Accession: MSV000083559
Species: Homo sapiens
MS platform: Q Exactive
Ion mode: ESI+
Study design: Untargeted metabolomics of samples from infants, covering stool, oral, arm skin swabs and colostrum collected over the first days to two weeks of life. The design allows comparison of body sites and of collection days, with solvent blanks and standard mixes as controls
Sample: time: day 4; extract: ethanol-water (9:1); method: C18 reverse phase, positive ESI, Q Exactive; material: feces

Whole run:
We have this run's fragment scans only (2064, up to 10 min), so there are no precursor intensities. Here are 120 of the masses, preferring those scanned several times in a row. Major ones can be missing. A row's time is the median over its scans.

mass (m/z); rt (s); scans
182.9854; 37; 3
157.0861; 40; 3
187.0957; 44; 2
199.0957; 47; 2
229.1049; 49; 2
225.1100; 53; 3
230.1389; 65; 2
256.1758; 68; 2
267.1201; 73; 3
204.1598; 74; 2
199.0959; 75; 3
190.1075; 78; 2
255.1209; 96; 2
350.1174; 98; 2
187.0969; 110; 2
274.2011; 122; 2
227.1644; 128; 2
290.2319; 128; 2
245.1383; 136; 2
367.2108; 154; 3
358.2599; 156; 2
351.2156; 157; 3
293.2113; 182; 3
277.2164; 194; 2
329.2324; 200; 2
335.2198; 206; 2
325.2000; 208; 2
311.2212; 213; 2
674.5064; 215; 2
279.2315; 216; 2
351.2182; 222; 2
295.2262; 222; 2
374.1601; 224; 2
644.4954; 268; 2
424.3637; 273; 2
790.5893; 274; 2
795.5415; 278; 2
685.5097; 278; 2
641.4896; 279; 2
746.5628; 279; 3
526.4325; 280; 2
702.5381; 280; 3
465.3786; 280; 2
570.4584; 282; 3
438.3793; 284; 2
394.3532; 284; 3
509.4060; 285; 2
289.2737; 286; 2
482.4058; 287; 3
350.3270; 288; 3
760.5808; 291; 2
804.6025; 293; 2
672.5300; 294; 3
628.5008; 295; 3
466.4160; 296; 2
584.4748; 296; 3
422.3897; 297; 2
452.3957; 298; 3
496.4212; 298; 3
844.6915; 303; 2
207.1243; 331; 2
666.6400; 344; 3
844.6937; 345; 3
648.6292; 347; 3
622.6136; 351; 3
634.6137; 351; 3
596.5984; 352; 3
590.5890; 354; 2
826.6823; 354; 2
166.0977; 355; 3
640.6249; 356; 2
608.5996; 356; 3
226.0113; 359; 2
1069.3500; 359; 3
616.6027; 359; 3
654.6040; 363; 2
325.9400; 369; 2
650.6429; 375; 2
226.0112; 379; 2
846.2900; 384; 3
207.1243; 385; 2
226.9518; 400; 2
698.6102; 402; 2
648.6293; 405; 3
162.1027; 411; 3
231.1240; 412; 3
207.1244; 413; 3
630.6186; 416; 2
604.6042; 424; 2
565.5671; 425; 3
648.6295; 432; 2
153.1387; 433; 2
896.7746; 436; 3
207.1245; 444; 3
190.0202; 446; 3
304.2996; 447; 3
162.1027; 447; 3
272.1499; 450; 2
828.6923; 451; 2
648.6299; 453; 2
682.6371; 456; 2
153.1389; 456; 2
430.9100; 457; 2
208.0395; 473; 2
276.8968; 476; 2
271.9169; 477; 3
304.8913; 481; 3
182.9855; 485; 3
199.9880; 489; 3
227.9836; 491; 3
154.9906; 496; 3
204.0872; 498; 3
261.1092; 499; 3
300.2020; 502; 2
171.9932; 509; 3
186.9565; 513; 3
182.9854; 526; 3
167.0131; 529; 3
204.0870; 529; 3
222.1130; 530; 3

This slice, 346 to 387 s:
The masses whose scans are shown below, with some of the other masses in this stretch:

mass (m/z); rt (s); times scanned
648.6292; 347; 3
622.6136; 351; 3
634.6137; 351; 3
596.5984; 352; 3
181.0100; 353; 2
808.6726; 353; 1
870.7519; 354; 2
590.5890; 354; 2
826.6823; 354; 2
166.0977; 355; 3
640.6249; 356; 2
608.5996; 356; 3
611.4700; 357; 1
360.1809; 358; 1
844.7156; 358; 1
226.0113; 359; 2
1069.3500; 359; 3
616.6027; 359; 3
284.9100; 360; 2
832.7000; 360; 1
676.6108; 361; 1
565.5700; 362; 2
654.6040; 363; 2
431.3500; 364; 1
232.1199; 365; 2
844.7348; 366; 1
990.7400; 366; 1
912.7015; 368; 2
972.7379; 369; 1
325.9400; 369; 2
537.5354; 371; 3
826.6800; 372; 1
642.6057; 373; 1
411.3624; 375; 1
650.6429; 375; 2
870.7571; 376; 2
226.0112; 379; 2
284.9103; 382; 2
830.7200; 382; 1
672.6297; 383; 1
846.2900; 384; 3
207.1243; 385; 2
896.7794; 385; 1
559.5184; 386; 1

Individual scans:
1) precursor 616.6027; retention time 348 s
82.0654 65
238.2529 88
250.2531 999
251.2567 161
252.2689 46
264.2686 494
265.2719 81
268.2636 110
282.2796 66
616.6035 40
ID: [M+H-H2O]+ of Cer 41:2;O2, C41H79NO3 (rule-based lipid annotation).
Peaks: 82.0654 = C5H8N+ | 238.2529 = C16H32N+ | 250.2531 = C17H32N+ | 252.2689 = C17H34N+ | 264.2686 = C18H34N+ | 268.2636 = C17H34NO+ | 282.2796 = C18H36NO+ | 616.6035 = C41H78NO2+ (precursor)

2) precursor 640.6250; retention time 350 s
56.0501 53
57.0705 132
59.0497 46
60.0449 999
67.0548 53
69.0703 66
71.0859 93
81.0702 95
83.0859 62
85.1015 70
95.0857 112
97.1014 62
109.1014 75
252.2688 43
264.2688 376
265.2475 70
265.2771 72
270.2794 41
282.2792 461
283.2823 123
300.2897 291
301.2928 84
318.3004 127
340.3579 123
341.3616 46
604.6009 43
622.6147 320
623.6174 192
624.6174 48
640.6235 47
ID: A weak lead: Cer 40:0;O3, C40H81NO4, [M+H]+. Estimated probability 0.63.
Peaks: 56.0501 = C3H6N+ | 57.0705 = C4H9+ | 59.0497 = C3H7O+ | 60.0449 = C2H6NO+ | 67.0548 = C5H7+ | 69.0703 = C5H9+ | 71.0859 = C5H11+ | 81.0702 = C6H9+ | 83.0859 = C6H11+ | 85.1015 = C6H13+ | 95.0857 = C7H11+ | 97.1014 = C7H13+ | 109.1014 = C8H13+ | 252.2688 = C17H34N+ | 264.2688 = C18H34N+ | 270.2794 = C17H36NO+ | 282.2792 = C18H36NO+ | 300.2897 = C18H38NO2+ | 318.3004 = C18H40NO3+ | 340.3579 = C22H46NO+ | 604.6009 = C40H78NO2+ loss of 2 H2O | 622.6147 = C40H80NO3+ loss of H2O | 640.6235 = C40H82NO4+ (precursor)

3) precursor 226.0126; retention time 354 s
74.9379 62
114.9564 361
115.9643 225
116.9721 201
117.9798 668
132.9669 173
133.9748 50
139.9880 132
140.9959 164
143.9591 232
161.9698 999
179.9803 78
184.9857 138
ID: Reads as inorganic or metal-containing ion. Estimated probability 0.80.

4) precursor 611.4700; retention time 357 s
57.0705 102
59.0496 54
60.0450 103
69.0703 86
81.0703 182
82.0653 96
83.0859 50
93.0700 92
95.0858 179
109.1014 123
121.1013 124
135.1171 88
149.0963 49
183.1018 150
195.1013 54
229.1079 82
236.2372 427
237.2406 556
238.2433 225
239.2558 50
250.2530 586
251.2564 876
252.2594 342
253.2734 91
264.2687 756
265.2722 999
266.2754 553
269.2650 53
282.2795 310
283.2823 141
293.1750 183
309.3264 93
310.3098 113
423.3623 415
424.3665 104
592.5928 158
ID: Low-mass fragments fit 135.1171 C10H15+, 121.1013 C9H13+, 109.1014 C8H13+, 95.0858 C7H11+, 93.0700 C7H9+, 83.0859 C6H11+, 82.0653 C5H8N+, 81.0703 C6H9+, 69.0703 C5H9+, 60.0450 C2H6NO+, 59.0496 C3H7O+, 57.0705 C4H9+.

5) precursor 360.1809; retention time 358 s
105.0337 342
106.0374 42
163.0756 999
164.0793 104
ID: Tentatively Di(propylene glycol) dibenzoate, CC(COCC(C)OC(=O)c1ccccc1)OC(=O)c1ccccc1 (C20H22O5, [M+NH4]+). Estimated probability 0.63. Class: Benzene and substituted derivatives.
Peaks: 105.0337 = C7H5O+ | 163.0756 = C10H11O2+
Ranked candidates for C20H22O5 [M+NH4]+: Di(propylene glycol) dibenzoate, CC(COCC(C)OC(=O)c1ccccc1)OC(=O)c1ccccc1 63% | 2-(2-benzoyloxypropoxy)propyl benzoate, CC(COC(=O)c1ccccc1)OCC(C)OC(=O)c1ccccc1 14% | 2-(1-benzoyloxypropan-2-yloxy)propyl benzoate, CC(COC(=O)c1ccccc1)OC(C)COC(=O)c1ccccc1 6% | 3-(3-benzoyloxypropoxy)propyl benzoate, O=C(OCCCOCCCOC(=O)c1ccccc1)c1ccccc1 4% | other 13%

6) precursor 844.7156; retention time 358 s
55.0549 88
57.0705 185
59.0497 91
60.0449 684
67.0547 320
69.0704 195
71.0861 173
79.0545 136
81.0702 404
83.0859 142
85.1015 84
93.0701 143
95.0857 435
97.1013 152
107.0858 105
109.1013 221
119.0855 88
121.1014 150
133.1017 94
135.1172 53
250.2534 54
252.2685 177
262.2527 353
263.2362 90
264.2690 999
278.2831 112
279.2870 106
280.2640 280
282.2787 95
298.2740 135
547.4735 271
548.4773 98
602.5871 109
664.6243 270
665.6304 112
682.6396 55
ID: Low-mass fragments fit 135.1172 C10H15+, 133.1017 C10H13+, 121.1014 C9H13+, 119.0855 C9H11+, 109.1013 C8H13+, 107.0858 C8H11+, 97.1013 C7H13+, 95.0857 C7H11+, 93.0701 C7H9+, 85.1015 C6H13+, 83.0859 C6H11+, 81.0702 C6H9+, 79.0545 C6H7+, 71.0861 C5H11+, 69.0704 C5H9+, 67.0547 C5H7+, 60.0449 C2H6NO+, 59.0497 C3H7O+, 57.0705 C4H9+, 55.0549 C4H7+.

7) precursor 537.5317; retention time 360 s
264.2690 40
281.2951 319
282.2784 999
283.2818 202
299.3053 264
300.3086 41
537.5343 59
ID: [M+H]+ of C34H68N2O2; a weak lead is N-[2-(hexadecanoylamino)ethyl]hexadecanamide, CCCCCCCCCCCCCCCC(=O)NCCNC(=O)CCCCCCCCCCCCCCC or something close to it. Estimated probability 0.68. Class: Fatty Acyls.
Peaks: 264.2690 = C18H34N+ | 281.2951 = C18H37N2+ | 282.2784 = C18H36NO+ | 299.3053 = C18H39N2O+ | 537.5343 = C34H69N2O2+ (precursor)

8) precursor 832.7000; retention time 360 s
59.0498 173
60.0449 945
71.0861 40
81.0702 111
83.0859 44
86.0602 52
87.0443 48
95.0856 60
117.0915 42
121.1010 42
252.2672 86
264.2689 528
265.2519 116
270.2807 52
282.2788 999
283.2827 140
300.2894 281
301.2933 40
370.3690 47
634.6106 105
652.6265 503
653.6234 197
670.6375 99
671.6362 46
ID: Low-mass fragments fit 95.0856 C7H11+, 86.0602 C4H8NO+, 81.0702 C6H9+, 60.0449 C2H6NO+, 59.0498 C3H7O+.

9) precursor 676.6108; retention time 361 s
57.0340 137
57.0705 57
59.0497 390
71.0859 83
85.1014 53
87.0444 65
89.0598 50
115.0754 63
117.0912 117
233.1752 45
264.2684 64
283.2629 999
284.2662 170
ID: Tentative formulas, best first: C39H82NO7+ 0.20. Low-mass fragments fit 87.0444 C4H7O2+, 85.1014 C6H13+, 71.0859 C5H11+, 59.0497 C3H7O+, 57.0705 C4H9+, 57.0340 C3H5O+.

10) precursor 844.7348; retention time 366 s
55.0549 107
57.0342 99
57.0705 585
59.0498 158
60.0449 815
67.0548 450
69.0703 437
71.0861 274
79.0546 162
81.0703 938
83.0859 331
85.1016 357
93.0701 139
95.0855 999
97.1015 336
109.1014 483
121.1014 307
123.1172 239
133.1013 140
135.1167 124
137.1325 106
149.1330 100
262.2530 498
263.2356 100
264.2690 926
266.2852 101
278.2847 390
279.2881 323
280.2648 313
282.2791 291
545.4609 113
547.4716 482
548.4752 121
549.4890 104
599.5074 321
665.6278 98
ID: Ion formula probably C53H98NO6+. Estimated probability 0.65.
Peaks: 55.0549 = C4H7+ | 57.0342 = C3H5O+ | 57.0705 = C4H9+ | 59.0498 = C3H7O+ | 67.0548 = C5H7+ | 69.0703 = C5H9+ | 71.0861 = C5H11+ | 79.0546 = C6H7+ | 81.0703 = C6H9+ | 83.0859 = C6H11+ | 85.1016 = C6H13+ | 93.0701 = C7H9+ | 95.0855 = C7H11+ | 97.1015 = C7H13+ | 109.1014 = C8H13+ | 121.1014 = C9H13+ | 123.1172 = C9H15+ | 133.1013 = C10H13+ | 135.1167 = C10H15+ | 137.1325 = C10H17+ | 149.1330 = C11H17+ | 262.2530 = C18H32N+ | 264.2690 = C18H34N+ | 266.2852 = C18H36N+ | 278.2847 = C19H36N+ | 280.2648 = C18H34NO+ | 282.2791 = C18H36NO+ | 545.4609 = C35H61O4+ | 547.4716 = C35H63O4+ | 549.4890 = C35H65O4+ | 599.5074 = C39H67O4+ | 665.6278 = C46H81O2+

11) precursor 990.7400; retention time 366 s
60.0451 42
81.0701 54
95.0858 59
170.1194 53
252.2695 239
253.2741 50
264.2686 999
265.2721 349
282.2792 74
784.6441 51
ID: Low-mass fragments fit 95.0858 C7H11+, 81.0701 C6H9+.

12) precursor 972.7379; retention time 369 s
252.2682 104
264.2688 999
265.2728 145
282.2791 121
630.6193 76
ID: C54H102NO13+; most likely C54H101NO13 as [M+H]+. No structure assigned. Estimated probability 0.97. Class: Sphingolipids.
Peaks: 252.2682 = C17H34N+ | 264.2688 = C18H34N+ | 282.2791 = C18H36NO+ | 630.6193 = C42H80NO2+

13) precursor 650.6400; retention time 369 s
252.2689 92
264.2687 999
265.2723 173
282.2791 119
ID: C42H83NO3, [M+H]+: Cer 18:1;O2/24:0 or an isomer (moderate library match). Belongs to ceramide.
Peaks: 252.2689 = C17H34N+ | 264.2687 = C18H34N+ | 282.2791 = C18H36NO+

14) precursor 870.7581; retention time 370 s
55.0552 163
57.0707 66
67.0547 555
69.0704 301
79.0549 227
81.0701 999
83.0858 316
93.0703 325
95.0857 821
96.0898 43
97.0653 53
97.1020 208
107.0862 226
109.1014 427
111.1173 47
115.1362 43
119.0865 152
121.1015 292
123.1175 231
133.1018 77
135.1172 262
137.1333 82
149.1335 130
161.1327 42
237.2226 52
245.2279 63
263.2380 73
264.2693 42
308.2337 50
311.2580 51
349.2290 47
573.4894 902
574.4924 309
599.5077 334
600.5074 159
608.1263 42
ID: [M+NH4]+ of TG 52:5, C55H96O6 (rule-based lipid annotation).
Peaks: 55.0552 = C4H7+ | 57.0707 = C4H9+ | 67.0547 = C5H7+ | 69.0704 = C5H9+ | 79.0549 = C6H7+ | 81.0701 = C6H9+ | 83.0858 = C6H11+ | 93.0703 = C7H9+ | 95.0857 = C7H11+ | 97.0653 = C6H9O+ | 97.1020 = C7H13+ | 107.0862 = C8H11+ | 109.1014 = C8H13+ | 111.1173 = C8H15+ | 119.0865 = C9H11+ | 121.1015 = C9H13+ | 123.1175 = C9H15+ | 133.1018 = C10H13+ | 135.1172 = C10H15+ | 137.1333 = C10H17+ | 149.1335 = C11H17+ | 161.1327 = C12H17+ | 237.2226 = C16H29O+ | 245.2279 = C18H29+ | 263.2380 = C18H31O+ | 264.2693 = C18H34N+ | 311.2580 = C19H35O3+ | 573.4894 = C37H65O4+ | 599.5077 = C39H67O4+

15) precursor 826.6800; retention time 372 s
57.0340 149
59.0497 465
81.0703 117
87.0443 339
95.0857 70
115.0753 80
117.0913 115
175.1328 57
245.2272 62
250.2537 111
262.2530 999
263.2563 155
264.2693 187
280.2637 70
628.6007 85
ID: C48H92NO9+; most likely C48H91NO9 as [M+H]+. No structure assigned. Estimated probability 0.92. Class: Sphingolipids.
Peaks: 57.0340 = C3H5O+ | 59.0497 = C3H7O+ | 81.0703 = C6H9+ | 87.0443 = C4H7O2+ | 95.0857 = C7H11+ | 115.0753 = C6H11O2+ | 117.0913 = C6H13O2+ | 175.1328 = C9H19O3+ | 245.2272 = C18H29+ | 250.2537 = C17H32N+ | 262.2530 = C18H32N+ | 264.2693 = C18H34N+ | 280.2637 = C18H34NO+

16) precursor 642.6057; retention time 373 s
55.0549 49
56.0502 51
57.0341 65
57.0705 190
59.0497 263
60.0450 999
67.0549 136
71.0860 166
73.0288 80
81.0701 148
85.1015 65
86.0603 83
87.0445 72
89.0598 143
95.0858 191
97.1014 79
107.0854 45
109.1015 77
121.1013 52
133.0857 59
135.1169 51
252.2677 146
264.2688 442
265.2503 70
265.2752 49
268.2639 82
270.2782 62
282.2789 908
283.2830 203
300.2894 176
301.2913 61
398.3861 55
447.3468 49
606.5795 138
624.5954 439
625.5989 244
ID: Composition C39H80NO5+; not identified further. Estimated probability 0.99. Class: Sphingolipids.
Peaks: 55.0549 = C4H7+ | 56.0502 = C3H6N+ | 57.0341 = C3H5O+ | 57.0705 = C4H9+ | 59.0497 = C3H7O+ | 60.0450 = C2H6NO+ | 67.0549 = C5H7+ | 71.0860 = C5H11+ | 73.0288 = C3H5O2+ | 81.0701 = C6H9+ | 85.1015 = C6H13+ | 86.0603 = C4H8NO+ | 87.0445 = C4H7O2+ | 95.0858 = C7H11+ | 97.1014 = C7H13+ | 107.0854 = C8H11+ | 109.1015 = C8H13+ | 121.1013 = C9H13+ | 135.1169 = C10H15+ | 252.2677 = C17H34N+ | 264.2688 = C18H34N+ | 268.2639 = C17H34NO+ | 270.2782 = C17H36NO+ | 282.2789 = C18H36NO+ | 300.2894 = C18H38NO2+ | 606.5795 = C39H76NO3+ loss of 2 H2O | 624.5954 = C39H78NO4+ loss of H2O

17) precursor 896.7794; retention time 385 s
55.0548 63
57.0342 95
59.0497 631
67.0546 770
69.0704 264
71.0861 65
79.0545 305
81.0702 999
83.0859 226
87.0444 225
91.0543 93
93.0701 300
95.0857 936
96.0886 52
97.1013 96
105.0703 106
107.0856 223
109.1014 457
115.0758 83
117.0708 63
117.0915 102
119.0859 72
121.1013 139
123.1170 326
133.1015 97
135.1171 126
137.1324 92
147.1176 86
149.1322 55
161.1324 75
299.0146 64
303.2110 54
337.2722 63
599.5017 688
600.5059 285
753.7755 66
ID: Low-mass fragments fit 161.1324 C12H17+, 149.1322 C11H17+, 147.1176 C11H15+, 137.1324 C10H17+, 135.1171 C10H15+, 133.1015 C10H13+, 123.1170 C9H15+, 121.1013 C9H13+, 119.0859 C9H11+, 117.0915 C6H13O2+, 117.0708 C9H9+, 115.0758 C6H11O2+, 109.1014 C8H13+, 107.0856 C8H11+, 105.0703 C8H9+, 97.1013 C7H13+, 95.0857 C7H11+, 93.0701 C7H9+, 91.0543 C7H7+, 87.0444 C4H7O2+, 83.0859 C6H11+, 81.0702 C6H9+, 79.0545 C6H7+, 71.0861 C5H11+, 69.0704 C5H9+, 67.0546 C5H7+, 59.0497 C3H7O+, 57.0342 C3H5O+, 55.0548 C4H7+.

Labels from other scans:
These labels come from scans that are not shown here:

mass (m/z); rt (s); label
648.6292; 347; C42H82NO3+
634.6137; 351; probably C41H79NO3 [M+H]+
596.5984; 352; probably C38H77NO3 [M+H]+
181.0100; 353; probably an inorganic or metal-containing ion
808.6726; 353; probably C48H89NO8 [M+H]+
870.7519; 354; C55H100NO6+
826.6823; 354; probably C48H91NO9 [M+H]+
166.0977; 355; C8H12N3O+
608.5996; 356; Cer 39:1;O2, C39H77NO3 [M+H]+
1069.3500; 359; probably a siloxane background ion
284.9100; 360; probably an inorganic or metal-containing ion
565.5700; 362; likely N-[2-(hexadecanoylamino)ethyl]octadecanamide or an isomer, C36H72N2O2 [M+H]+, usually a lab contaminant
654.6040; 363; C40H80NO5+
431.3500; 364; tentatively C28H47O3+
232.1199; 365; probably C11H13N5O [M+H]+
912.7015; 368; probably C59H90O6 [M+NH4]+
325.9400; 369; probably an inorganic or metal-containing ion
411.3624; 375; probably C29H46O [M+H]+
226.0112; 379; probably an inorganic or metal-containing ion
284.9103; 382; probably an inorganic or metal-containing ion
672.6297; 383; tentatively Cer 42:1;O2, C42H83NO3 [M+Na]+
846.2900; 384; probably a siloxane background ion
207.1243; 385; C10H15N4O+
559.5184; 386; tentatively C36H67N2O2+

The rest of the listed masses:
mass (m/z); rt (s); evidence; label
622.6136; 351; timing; probably [M+H-H2O]+ of the molecule that gives 640.6249 (tentatively Cer 40:0;O3)
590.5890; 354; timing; probably [M+H-H2O]+ of the molecule that gives 608.5996 (Cer 39:1;O2)
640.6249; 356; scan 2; tentatively Cer 40:0;O3, C40H81NO4 [M+H]+
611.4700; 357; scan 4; not assigned
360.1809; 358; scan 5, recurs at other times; tentatively Di(propylene glycol) dibenzoate, C20H22O5 [M+NH4]+, usually a lab contaminant (perhaps background, or a peak's tail)
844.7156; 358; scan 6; not assigned
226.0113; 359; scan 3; probably an inorganic or metal-containing ion
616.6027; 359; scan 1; Cer 41:2;O2, C41H79NO3 [M+H-H2O]+
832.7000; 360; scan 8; not assigned
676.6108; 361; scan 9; not assigned
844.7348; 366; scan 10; tentatively C53H98NO6+
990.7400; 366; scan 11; not assigned
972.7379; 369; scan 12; probably C54H101NO13 [M+H]+
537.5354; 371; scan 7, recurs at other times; tentatively N-[2-(hexadecanoylamino)ethyl]hexadecanamide or an isomer, C34H68N2O2 [M+H]+, usually a lab contaminant (perhaps background, or a peak's tail)
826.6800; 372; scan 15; probably C48H91NO9 [M+H]+
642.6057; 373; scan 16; C39H80NO5+
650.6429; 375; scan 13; tentatively Cer 18:1;O2/24:0 or an isomer, C42H83NO3 [M+H]+
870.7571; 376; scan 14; TG 52:5, C55H96O6 [M+NH4]+
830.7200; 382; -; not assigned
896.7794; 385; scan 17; not assigned

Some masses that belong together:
- At 356 s, 2 masses probably come from one molecule, tentatively Cer 40:0;O3 (C40H81NO4): 640.6249 [M+H]+ and 622.6136 [M+H-H2O]+.
- At 356 s, 2 masses probably come from one molecule, Cer 39:1;O2 (C39H77NO3): 608.5996 [M+H]+ and 590.5890 [M+H-H2O]+.